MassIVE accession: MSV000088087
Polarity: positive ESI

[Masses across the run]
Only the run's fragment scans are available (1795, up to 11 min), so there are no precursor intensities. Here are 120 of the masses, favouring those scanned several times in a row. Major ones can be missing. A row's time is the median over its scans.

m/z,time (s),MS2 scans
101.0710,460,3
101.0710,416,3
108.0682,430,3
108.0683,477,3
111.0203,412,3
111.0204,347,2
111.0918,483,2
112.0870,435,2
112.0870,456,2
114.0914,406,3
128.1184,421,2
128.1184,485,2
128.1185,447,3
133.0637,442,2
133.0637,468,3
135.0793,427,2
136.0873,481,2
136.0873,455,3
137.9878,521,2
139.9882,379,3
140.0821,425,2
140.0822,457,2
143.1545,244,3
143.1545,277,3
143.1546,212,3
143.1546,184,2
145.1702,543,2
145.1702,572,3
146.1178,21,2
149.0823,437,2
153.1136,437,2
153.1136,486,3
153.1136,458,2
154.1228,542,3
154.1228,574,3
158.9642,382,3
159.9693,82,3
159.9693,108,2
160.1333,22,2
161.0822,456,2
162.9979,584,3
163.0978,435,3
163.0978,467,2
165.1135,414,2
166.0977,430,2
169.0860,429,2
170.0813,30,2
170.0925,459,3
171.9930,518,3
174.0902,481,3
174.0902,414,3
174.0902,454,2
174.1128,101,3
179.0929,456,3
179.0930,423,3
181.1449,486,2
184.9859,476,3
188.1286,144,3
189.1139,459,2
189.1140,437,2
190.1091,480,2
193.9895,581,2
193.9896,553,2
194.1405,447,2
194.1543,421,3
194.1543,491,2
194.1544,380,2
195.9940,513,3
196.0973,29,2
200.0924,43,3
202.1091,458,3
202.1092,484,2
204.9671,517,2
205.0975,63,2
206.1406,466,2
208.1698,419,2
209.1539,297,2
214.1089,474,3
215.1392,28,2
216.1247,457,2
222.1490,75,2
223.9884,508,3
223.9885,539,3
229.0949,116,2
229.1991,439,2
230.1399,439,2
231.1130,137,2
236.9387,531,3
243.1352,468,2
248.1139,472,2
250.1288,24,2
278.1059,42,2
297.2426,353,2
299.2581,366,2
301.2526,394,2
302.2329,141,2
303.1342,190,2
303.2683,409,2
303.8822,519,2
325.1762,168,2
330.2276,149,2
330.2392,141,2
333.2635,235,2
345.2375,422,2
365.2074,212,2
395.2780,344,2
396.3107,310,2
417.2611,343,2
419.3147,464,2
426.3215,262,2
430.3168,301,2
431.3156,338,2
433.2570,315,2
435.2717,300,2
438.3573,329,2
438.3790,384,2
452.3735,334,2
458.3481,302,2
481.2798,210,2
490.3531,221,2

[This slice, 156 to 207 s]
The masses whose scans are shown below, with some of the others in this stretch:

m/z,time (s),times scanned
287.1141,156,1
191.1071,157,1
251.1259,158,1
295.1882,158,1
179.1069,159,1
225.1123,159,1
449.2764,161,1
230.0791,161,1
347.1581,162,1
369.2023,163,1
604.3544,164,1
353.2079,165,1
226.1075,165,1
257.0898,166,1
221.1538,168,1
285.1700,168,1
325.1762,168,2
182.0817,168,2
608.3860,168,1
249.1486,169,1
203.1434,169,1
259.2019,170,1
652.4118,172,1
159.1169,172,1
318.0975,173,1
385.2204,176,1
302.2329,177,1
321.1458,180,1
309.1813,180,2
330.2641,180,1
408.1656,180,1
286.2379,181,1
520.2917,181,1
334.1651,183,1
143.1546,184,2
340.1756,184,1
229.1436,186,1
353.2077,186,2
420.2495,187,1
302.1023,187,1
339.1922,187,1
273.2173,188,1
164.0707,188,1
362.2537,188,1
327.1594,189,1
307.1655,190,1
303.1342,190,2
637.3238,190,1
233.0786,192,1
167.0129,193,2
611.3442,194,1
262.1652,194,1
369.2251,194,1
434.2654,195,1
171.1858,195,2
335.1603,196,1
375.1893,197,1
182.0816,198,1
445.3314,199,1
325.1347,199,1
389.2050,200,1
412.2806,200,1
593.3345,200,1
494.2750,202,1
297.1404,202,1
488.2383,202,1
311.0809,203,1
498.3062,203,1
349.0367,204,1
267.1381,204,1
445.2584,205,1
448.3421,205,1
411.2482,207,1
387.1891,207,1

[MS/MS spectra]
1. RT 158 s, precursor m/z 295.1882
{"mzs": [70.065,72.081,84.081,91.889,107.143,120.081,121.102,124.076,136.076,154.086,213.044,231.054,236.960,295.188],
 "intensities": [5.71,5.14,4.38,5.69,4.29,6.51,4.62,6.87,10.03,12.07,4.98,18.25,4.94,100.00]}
By mass alone: 120.081 C8H10N+, 84.081 C5H10N+, 72.081 C4H10N+, 70.065 C4H8N+. Commonly read as 120.081 (phenylalanine immonium), 84.081 (lysine or pipecolate immonium), 70.065 (proline immonium), though other structures fit. No formula scored well. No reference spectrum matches.

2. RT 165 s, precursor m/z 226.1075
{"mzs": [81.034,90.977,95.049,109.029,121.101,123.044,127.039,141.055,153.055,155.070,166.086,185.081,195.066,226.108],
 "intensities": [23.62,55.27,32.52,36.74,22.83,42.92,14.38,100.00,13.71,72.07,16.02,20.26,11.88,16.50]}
Ion formula C11H16NO4+; adduct and structure open. Estimated probability 0.99.
Peak assignments:
  226.108: C11H16NO4+ precursor
  195.066: C10H11O4+ (loss of CH5N)
  185.081: C9H13O4+ (loss of C2H3N)
  166.086: C9H12NO2+ (loss of C2H4O2)
  155.070: C8H11O3+ (loss of C3H5NO)
  153.055: C8H9O3+ (loss of C3H7NO)
  141.055: C7H9O3+ (loss of C4H7NO)
  127.039: C6H7O3+ (loss of C5H9NO)
  123.044: C7H7O2+ (loss of C4H9NO2)
  121.101: C9H13+ (loss of C2H3NO4)
  109.029: C6H5O2+ (loss of C5H11NO2)
  95.049: C6H7O+ (loss of C5H9NO3)
  81.034: C5H5O+ (loss of C6H11NO3)

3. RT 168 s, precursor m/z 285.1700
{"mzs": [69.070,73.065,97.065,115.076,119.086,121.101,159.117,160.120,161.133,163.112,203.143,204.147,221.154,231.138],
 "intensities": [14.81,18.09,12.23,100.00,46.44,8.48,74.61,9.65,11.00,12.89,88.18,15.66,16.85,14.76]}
Ion formula C15H25O5+; adduct and structure open. Estimated probability 0.99.
Peak assignments:
  231.138: C15H19O2+ (loss of 3 H2O)
  221.154: C14H21O2+ (loss of CH2O2 + H2O)
  203.143: C14H19O+
  163.112: C11H15O+ (loss of C4H10O4)
  161.133: C12H17+ (loss of C3H8O5)
  159.117: C12H15+
  121.101: C9H13+ (loss of C6H12O5)
  119.086: C9H11+ (loss of C6H14O5)
  115.076: C6H11O2+ (loss of C9H14O3)
  97.065: C6H9O+ (loss of C9H16O4)
  73.065: C4H9O+
  69.070: C5H9+

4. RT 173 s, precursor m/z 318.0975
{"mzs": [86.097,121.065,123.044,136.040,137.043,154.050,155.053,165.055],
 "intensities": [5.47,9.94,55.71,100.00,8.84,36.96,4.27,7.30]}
Likely formula C16H15NO6 ([M+H]+, ion C16H16NO6+). Estimated probability 0.99. Class: Benzene and substituted derivatives.
Peak assignments:
  165.055: C9H9O3+ (loss of C7H7NO3)
  154.050: C7H8NO3+ (loss of C9H8O3)
  136.040: C7H6NO2+ (loss of C9H10O4)
  123.044: C7H7O2+ (loss of C9H9NO4)
  121.065: C8H9O+ (loss of C8H7NO5)

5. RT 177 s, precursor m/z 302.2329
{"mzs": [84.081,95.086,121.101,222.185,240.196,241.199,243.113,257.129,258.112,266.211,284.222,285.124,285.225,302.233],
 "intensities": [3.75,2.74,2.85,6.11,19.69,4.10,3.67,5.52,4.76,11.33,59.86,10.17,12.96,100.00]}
Likely formula C16H31NO4 ([M+H]+, ion C16H32NO4+). Estimated probability 0.76.
Peak assignments:
  302.233: C16H32NO4+ precursor
  284.222: C16H30NO3+ (loss of H2O)
  266.211: C16H28NO2+ (loss of 2 H2O)
  240.196: C14H26NO2+ (loss of C2H6O2)
  222.185: C14H24NO+
  121.101: C9H13+
  95.086: C7H11+
  84.081: C5H10N+

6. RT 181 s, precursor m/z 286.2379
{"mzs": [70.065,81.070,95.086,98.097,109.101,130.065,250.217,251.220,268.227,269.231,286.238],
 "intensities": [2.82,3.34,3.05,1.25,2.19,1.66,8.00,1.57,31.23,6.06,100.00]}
Likely formula C16H31NO3 ([M+H]+, ion C16H32NO3+). Estimated probability 0.84.
Peak assignments:
  286.238: C16H32NO3+ precursor
  268.227: C16H30NO2+ (loss of H2O)
  250.217: C16H28NO+ (loss of 2 H2O)
  109.101: C8H13+ (loss of C8H19NO3)
  98.097: C6H12N+ (loss of C10H20O3)
  95.086: C7H11+ (loss of C9H21NO3)
  81.070: C6H9+
  70.065: C4H8N+
Structure candidates for C16H31NO3 [M+H]+, most likely first:
  CC1NC(CCCCCCCCCC(=O)O)CCC1O (in silico) 13%
  something else 87%

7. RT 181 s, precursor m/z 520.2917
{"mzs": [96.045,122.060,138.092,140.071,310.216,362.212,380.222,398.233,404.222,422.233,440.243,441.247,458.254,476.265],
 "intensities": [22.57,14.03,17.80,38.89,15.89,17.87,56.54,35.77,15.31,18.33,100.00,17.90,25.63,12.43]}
By mass alone: 140.071 C7H10NO2+, 138.092 C8H12NO+, 122.060 C7H8NO+, 96.045 C5H6NO+. No formula scored well. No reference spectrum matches.

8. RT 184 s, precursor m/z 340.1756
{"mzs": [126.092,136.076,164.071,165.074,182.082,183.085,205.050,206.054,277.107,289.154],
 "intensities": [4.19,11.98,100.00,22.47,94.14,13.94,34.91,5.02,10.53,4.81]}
By mass alone: 136.076 C8H10NO+. Ranked ion formulas (unconfirmed): C17H26NO6+ 0.49. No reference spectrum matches.

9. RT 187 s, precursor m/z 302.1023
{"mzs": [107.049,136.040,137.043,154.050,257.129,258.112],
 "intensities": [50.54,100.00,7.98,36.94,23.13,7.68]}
Ion formula C16H16NO5+; adduct and structure open. Estimated probability 0.99. Class: Benzene and substituted derivatives.
Peak assignments:
  258.112: C15H16NO3+ (loss of CO2)
  154.050: C7H8NO3+ (loss of C9H8O2)
  136.040: C7H6NO2+ (loss of C9H10O3)
  107.049: C7H7O+ (loss of C9H9NO4)

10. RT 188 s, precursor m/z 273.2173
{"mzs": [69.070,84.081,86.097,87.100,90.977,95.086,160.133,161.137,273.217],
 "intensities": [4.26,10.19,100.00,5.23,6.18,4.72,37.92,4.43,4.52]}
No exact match. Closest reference: H-Leu-Ile-OH, CCC(C)C(NC(=O)C(N)CC(C)C)C(=O)O ([M+H]+ 245.1860), shifted by +28.0313 (+C2H4). 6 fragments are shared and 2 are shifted. Formula C14H28N2O3, [M+H]+. The link is tentative.
Peak assignments:
  273.217: C14H29N2O3+ precursor
  160.133: C8H18NO2+ (loss of C6H11NO)
  86.097: C5H12N+ (loss of C9H17NO3)
  84.081: C5H10N+ (loss of C9H19NO3)
  69.070: C5H9+

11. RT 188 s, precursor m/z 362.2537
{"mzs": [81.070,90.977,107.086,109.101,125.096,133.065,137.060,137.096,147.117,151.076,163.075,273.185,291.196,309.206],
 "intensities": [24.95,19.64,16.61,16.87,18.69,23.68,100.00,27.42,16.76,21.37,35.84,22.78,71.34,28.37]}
Likely formula C18H32O6 ([M+NH4]+, ion C18H36NO6+). Estimated probability 0.96.
Peak assignments:
  309.206: C18H29O4+ (loss of 2 H2O + NH3)
  291.196: C18H27O3+
  273.185: C18H25O2+
  163.075: C10H11O2+
  151.076: C9H11O2+
  147.117: C11H15+
  137.096: C9H13O+
  137.060: C8H9O2+
  133.065: C9H9O+
  125.096: C8H13O+
  109.101: C8H13+
  107.086: C8H11+
  81.070: C6H9+

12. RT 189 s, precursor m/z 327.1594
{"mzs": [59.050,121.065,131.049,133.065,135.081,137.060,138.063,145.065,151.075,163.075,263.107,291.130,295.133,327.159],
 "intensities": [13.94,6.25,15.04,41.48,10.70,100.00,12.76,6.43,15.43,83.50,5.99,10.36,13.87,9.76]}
Ion formula C20H23O4+; adduct and structure open. Estimated probability 1.00.
Peak assignments:
  327.159: C20H23O4+ precursor
  295.133: C19H19O3+ (loss of CH4O)
  263.107: C18H15O2+
  163.075: C10H11O2+ (loss of C10H12O2)
  151.075: C9H11O2+ (loss of C11H12O2)
  145.065: C10H9O+ (loss of C10H14O3)
  137.060: C8H9O2+ (loss of C12H14O2)
  135.081: C9H11O+ (loss of C11H12O3)
  133.065: C9H9O+ (loss of C11H14O3)
  131.049: C9H7O+ (loss of C11H16O3)
  121.065: C8H9O+
  59.050: C3H7O+

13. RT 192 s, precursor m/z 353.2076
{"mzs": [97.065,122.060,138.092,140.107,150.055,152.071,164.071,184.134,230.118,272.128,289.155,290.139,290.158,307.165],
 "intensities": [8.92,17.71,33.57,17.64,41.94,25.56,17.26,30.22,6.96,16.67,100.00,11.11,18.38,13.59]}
Ion formula probably C18H29N2O5+. Estimated probability 0.56.
Peak assignments:
  307.165: C16H23N2O4+ (loss of C2H6O)
  290.139: C16H20NO4+
  289.155: C16H21N2O3+
  272.128: C16H18NO3+
  184.134: C10H18NO2+ (loss of C8H11NO3)
  164.071: C9H10NO2+ (loss of C9H19NO3)
  152.071: C8H10NO2+
  150.055: C8H8NO2+
  140.107: C8H14NO+
  138.092: C8H12NO+
  122.060: C7H8NO+
  97.065: C6H9O+

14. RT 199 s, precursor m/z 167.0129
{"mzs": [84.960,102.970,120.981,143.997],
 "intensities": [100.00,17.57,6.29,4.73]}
Reads as inorganic or metal-containing ion. Estimated probability 0.80.

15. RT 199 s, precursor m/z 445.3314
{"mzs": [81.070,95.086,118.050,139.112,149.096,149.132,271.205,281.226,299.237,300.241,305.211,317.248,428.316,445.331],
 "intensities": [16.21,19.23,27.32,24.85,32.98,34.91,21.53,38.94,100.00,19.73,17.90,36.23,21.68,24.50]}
Ion formula probably C28H45O4+. Estimated probability 0.86.
Peak assignments:
  445.331: C28H45O4+ precursor
  317.248: C21H33O2+ (loss of C7H12O2)
  305.211: C19H29O3+ (loss of C9H16O)
  299.237: C21H31O+ (loss of C7H14O3)
  281.226: C21H29+ (loss of C7H16O4)
  271.205: C19H27O+ (loss of C9H18O3)
  149.132: C11H17+
  149.096: C10H13O+
  139.112: C9H15O+
  95.086: C7H11+
  81.070: C6H9+
Structure candidates for C28H44O4 [M+H]+, most likely first:
  CC(C)C(C)C=CC(C)C1CCC2C1(C)CCC13OC21C(O)C1OC12CC(O)CCC23C 10%
  something else 90%

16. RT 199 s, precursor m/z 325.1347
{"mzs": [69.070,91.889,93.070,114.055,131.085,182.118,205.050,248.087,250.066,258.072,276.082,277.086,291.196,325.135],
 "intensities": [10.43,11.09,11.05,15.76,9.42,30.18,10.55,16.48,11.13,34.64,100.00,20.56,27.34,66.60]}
Ion formula probably C19H18FN2O2+. Estimated probability 0.72. Class: Benzene and substituted derivatives.
Peak assignments:
  325.135: C19H18FN2O2+ precursor
  276.082: C18H11FNO+
  258.072: C18H9FN+
  250.066: C16H9FNO+ (loss of C3H9NO)
  248.087: C17H11FN+ (loss of C2H7NO2)
  131.085: C10H11+ (loss of C9H7FN2O2)
  114.055: C5H8NO2+
  93.070: C7H9+
  69.070: C5H9+

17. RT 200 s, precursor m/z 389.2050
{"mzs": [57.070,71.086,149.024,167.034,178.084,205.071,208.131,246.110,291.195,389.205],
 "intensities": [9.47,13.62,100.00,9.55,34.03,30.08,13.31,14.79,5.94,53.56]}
Ion formula probably C19H30N2NaO5+. Estimated probability 0.51.
Peak assignments:
  389.205: C19H30N2NaO5+ precursor
  291.195: C18H27O3+ (loss of CH3N2NaO2)
  246.110: C12H17NNaO3+ (loss of C7H13NO2)
  208.131: C10H19NNaO2+ (loss of C9H11NO3)
  205.071: C9H12NNaO3+•
  178.084: C8H13NNaO2+
  167.034: C8H7O4+
  149.024: C8H5O3+
  71.086: C5H11+
  57.070: C4H9+

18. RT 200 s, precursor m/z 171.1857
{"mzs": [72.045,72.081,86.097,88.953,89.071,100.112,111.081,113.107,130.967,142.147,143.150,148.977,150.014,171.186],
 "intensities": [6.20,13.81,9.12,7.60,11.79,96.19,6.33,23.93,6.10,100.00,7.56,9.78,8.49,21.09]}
Likely formula C10H22N2 ([M+H]+, ion C10H23N2+). Estimated probability 0.88.
Peak assignments:
  171.186: C10H23N2+ precursor
  113.107: C6H13N2+ (loss of C4H10)
  100.112: C6H14N+ (loss of C4H9N)
  86.097: C5H12N+ (loss of C5H11N)
  72.081: C4H10N+ (loss of C6H13N)
Structure candidates for C10H22N2 [M+H]+, most likely first:
  N,N,N',N'-tetraethylethene-1,2-diamine, CCN(C=CN(CC)CC)CC 15%
  something else 85%

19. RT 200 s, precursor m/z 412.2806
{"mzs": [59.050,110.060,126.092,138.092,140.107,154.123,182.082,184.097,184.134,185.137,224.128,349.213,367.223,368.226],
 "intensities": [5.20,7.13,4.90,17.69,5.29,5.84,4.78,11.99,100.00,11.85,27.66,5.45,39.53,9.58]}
Likely formula C21H34N2O5 ([M+NH4]+, ion C21H38N3O5+). Estimated probability 0.81.
Peak assignments:
  367.223: C19H31N2O5+ (loss of C2H7N)
  349.213: C19H29N2O4+
  224.128: C12H18NO3+ (loss of C9H20N2O2)
  184.134: C10H18NO2+
  184.097: C9H14NO3+
  182.082: C9H12NO3+
  154.123: C9H16NO+
  140.107: C8H14NO+
  138.092: C8H12NO+
  126.092: C7H12NO+
  110.060: C6H8NO+
  59.050: C3H7O+

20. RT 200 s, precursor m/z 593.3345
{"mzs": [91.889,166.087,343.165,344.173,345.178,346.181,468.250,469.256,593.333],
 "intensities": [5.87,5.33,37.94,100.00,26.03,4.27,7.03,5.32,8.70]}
Likely formula C33H44N4O6 ([M+H]+, ion C33H45N4O6+). Estimated probability 0.72. Class: Tetrapyrroles and derivatives.
Peak assignments:
  593.333: C33H45N4O6+ precursor
  468.250: C26H34N3O5+ (loss of C7H11NO)
  344.173: C19H24N2O4+•
  343.165: C19H23N2O4+
  166.087: C9H12NO2+
Structure candidates for C33H44N4O6 [M+H]+, most likely first:
  CCC1=C(C)C(Cc2[nH]c(C=C3N=C(CC4NC(=O)C(C)C4CC)C(C)=C3CCC(=O)O)c(CCC(=O)O)c2C)NC1=O (in silico) 16%
  something else 84%

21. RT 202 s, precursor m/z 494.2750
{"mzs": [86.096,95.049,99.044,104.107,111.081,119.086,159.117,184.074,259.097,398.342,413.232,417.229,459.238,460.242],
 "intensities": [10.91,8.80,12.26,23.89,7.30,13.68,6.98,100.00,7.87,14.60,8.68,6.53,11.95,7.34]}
Losses from the precursor: H2O + NH3 to 459.238. Ranked ion formulas (unconfirmed): C26H40NO8+ 0.81. Under C26H40NO8+: peaks explained: 459.238 C26H35O7+, 417.229 C24H33O6+, 413.232 C25H33O5+, 259.097 C15H15O4+, 159.117 C12H15+, 119.086 C9H11+, 111.081 C7H11O+, 99.044 C5H7O2+, 95.049 C6H7O+. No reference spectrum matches.

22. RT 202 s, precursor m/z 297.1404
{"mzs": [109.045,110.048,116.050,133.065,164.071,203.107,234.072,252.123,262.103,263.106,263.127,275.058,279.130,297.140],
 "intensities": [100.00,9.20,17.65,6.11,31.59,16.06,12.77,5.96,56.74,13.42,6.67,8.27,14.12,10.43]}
[M+H]+ of C18H17FN2O; probably Didesmethyl-citalopram, N#Cc1ccc2c(c1)COC2(CCCN)c1ccc(F)cc1 or a near isomer. Estimated probability 0.70.
Peak assignments:
  297.140: C18H18FN2O+ precursor
  279.130: C18H16FN2+ (loss of H2O)
  262.103: C18H13FN+ (loss of H2O + NH3)
  234.072: C16H9FN+
  133.065: C9H9O+ (loss of C9H9FN2)
  116.050: C8H6N+ (loss of C10H12FNO)
  109.045: C7H6F+ (loss of C11H12N2O)
Structure candidates for C18H17FN2O [M+H]+, most likely first:
  Didesmethyl-citalopram, N#Cc1ccc2c(c1)COC2(CCCN)c1ccc(F)cc1 25%
  [C-]#[N+]c1ccc2c(c1)COC2(CCCN)c1ccc(F)cc1 5%
  something else 70%

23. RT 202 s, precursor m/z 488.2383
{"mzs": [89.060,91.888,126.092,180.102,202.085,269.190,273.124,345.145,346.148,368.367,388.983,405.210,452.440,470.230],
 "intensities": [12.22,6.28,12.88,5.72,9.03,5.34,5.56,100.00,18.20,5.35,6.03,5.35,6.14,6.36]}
Ion formula C25H34N3O7+; adduct and structure open. Estimated probability 0.95. Class: Tetrapyrroles and derivatives.
Peak assignments:
  470.230: C25H32N3O6+ (loss of H2O)
  345.145: C18H21N2O5+ (loss of C7H13NO2)
  273.124: C15H17N2O3+
  269.190: C19H25O+
  180.102: C10H14NO2+
  126.092: C7H12NO+

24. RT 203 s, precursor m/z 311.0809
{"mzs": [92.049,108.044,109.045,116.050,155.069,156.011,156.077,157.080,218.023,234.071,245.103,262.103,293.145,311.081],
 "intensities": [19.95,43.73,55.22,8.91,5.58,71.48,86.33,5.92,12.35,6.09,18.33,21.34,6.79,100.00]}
[M+H]+ of C12H14N4O4S, probably Sulfadimethoxine, COc1cc(NS(=O)(=O)c2ccc(N)cc2)nc(OC)n1. Estimated probability 0.78. Class: Benzene and substituted derivatives.
Peak assignments:
  311.081: C12H15N4O4S+ precursor
  245.103: C12H13N4O2+ (loss of H2O2S)
  218.023: C6H8N3O4S+ (loss of C6H7N)
  156.077: C6H10N3O2+ (loss of C6H5NO2S)
  156.011: C6H6NO2S+ (loss of C6H9N3O2)
  116.050: C8H6N+ (loss of C4H9N3O4S)
  108.044: C6H6NO+
  92.049: C6H6N+
Structure candidates for C12H14N4O4S [M+H]+, most likely first:
  Sulfadimethoxine, COc1cc(NS(=O)(=O)c2ccc(N)cc2)nc(OC)n1 78%
  sulphamoprine, COc1cc(OC)nc(NS(=O)(=O)c2ccc(N)cc2)n1 9%
  Sulfadoxine, COc1ncnc(NS(=O)(=O)c2ccc(N)cc2)c1OC 5%
  something else 8%

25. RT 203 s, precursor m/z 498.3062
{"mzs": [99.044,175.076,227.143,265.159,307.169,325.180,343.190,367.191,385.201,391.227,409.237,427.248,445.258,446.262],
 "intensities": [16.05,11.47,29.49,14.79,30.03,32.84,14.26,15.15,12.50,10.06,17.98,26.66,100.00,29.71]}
Likely formula C26H40O8 ([M+NH4]+, ion C26H44NO8+). Estimated probability 0.81.
Peak assignments:
  445.258: C26H37O6+ (loss of 2 H2O + NH3)
  427.248: C26H35O5+
  409.237: C26H33O4+
  385.201: C23H29O5+
  367.191: C23H27O4+
  265.159: C19H21O+
  227.143: C16H19O+
  175.076: C11H11O2+
  99.044: C5H7O2+

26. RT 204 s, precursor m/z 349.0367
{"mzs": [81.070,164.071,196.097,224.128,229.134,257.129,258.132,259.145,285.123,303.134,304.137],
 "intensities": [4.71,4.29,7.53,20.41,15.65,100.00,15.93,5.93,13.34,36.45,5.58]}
Elutes with scan 24, and the two masses fit one molecule, C12H14N4O4S, as [M+H]+ there and [M+K]+ here. That would make the ion C12H14KN4O4S+.

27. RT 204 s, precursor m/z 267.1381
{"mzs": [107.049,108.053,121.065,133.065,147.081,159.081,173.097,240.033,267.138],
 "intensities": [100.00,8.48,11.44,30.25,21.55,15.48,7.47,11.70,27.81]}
Likely formula C18H18O2 ([M+H]+, ion C18H19O2+). Estimated probability 0.78.
Peak assignments:
  267.138: C18H19O2+ precursor
  173.097: C12H13O+ (loss of C6H6O)
  159.081: C11H11O+ (loss of C7H8O)
  147.081: C10H11O+ (loss of C8H8O)
  133.065: C9H9O+ (loss of C9H10O)
  121.065: C8H9O+ (loss of C10H10O)
  107.049: C7H7O+ (loss of C11H12O)
Structure candidates for C18H18O2 [M+H]+, most likely first:
  4b,5,6,10b,11,12-hexahydrochrysene-2,8-diol, Oc1ccc2c(c1)CCC1c3ccc(O)cc3CCC21 8%
  Oc1ccc2c(c1)CCC1(C2)Cc2ccc(O)cc2C1 5%
  Oc1ccc2c(c1)CC1(CC2)Cc2ccc(O)cc2C1 4%
  something else 83%

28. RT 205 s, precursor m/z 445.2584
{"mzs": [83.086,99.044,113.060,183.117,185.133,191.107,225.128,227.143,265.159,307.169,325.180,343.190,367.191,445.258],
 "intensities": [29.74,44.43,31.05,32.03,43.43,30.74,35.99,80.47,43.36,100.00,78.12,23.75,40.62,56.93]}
Comes out with scan 25, and the two masses fit one molecule, C26H40O8, as [M+NH4]+ there and [M+H-2H2O]+ here. The ion is then C26H37O6+.
Peak assignments:
  445.258: C26H37O6+ precursor
  367.191: C23H27O4+
  343.190: C21H27O4+ (loss of C5H10O2)
  325.180: C21H25O3+ (loss of C5H12O3)
  265.159: C19H21O+ (loss of C7H16O5)
  227.143: C16H19O+
  225.128: C16H17O+
  191.107: C12H15O2+
  185.133: C14H17+
  183.117: C14H15+
  113.060: C6H9O2+
  99.044: C5H7O2+
  83.086: C6H11+

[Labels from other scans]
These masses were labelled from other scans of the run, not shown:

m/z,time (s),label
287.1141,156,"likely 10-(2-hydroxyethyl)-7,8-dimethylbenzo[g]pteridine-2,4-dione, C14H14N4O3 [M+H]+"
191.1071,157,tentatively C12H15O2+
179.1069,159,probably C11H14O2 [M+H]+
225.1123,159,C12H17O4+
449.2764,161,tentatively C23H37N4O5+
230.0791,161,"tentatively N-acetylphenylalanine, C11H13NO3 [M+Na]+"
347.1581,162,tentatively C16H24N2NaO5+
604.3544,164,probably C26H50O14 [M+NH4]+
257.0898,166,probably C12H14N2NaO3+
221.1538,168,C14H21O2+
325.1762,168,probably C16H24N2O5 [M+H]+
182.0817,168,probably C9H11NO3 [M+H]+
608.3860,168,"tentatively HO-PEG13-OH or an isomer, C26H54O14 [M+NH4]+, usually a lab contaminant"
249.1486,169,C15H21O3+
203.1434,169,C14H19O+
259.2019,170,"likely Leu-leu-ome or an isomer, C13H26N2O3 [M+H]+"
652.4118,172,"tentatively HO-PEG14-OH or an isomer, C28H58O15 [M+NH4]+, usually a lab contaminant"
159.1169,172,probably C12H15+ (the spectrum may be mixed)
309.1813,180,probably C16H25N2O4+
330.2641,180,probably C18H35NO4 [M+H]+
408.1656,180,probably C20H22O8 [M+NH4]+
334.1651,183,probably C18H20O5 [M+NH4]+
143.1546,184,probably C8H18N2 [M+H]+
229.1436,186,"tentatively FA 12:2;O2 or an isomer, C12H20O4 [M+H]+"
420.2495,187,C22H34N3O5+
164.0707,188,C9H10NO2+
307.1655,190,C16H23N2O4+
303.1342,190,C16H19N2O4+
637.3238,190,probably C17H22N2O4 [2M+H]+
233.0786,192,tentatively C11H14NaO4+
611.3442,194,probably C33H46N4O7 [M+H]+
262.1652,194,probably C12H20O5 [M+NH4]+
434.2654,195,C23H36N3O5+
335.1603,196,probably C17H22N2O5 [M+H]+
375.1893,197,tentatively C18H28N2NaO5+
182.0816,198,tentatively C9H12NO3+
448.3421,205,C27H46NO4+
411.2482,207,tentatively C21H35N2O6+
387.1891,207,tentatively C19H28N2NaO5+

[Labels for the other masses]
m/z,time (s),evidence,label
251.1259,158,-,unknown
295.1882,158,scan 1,unknown
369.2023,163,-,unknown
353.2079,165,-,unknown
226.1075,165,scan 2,C11H16NO4+
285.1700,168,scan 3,C15H25O5+
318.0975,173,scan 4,probably C16H15NO6 [M+H]+
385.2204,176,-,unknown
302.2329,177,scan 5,probably C16H31NO4 [M+H]+
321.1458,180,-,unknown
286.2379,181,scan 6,probably C16H31NO3 [M+H]+
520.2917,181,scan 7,unknown
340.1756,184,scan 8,unknown
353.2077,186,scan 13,tentatively C18H29N2O5+
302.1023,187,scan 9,C16H16NO5+
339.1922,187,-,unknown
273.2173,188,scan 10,probably C14H28N2O3 [M+H]+
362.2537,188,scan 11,probably C18H32O6 [M+NH4]+
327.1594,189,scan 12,C20H23O4+
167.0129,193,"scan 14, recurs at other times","probably an inorganic or metal-containing ion (perhaps background, or a peak's tail)"
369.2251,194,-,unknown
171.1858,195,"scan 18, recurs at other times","probably C10H22N2 [M+H]+ (perhaps background, or a peak's tail)"
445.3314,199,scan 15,tentatively C28H45O4+
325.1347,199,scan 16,tentatively C19H18FN2O2+
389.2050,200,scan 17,tentatively C19H30N2NaO5+
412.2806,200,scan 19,probably C21H34N2O5 [M+NH4]+
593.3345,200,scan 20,probably C33H44N4O6 [M+H]+
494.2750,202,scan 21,unknown
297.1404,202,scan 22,"likely Didesmethyl-citalopram or an isomer, C18H17FN2O [M+H]+"
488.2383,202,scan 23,C25H34N3O7+
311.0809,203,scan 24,"likely Sulfadimethoxine, C12H14N4O4S [M+H]+, often an added standard"
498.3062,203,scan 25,probably C26H40O8 [M+NH4]+
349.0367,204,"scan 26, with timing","probably [M+K]+ of the molecule that gives 311.0809 (likely Sulfadimethoxine), often an added standard"
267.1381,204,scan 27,probably C18H18O2 [M+H]+
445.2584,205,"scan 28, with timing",probably [M+H-2H2O]+ of the molecule that gives 498.3062 (C26H40O8)

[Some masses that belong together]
- At 203 s, 2 masses probably come from one molecule, likely Sulfadimethoxine (C12H14N4O4S), often an added standard: 311.0809 [M+H]+ and 349.0367 [M+K]+.
- At 203 s, 2 masses probably come from one molecule, C26H40O8: 498.3062 [M+NH4]+ and 445.2584 [M+H-2H2O]+.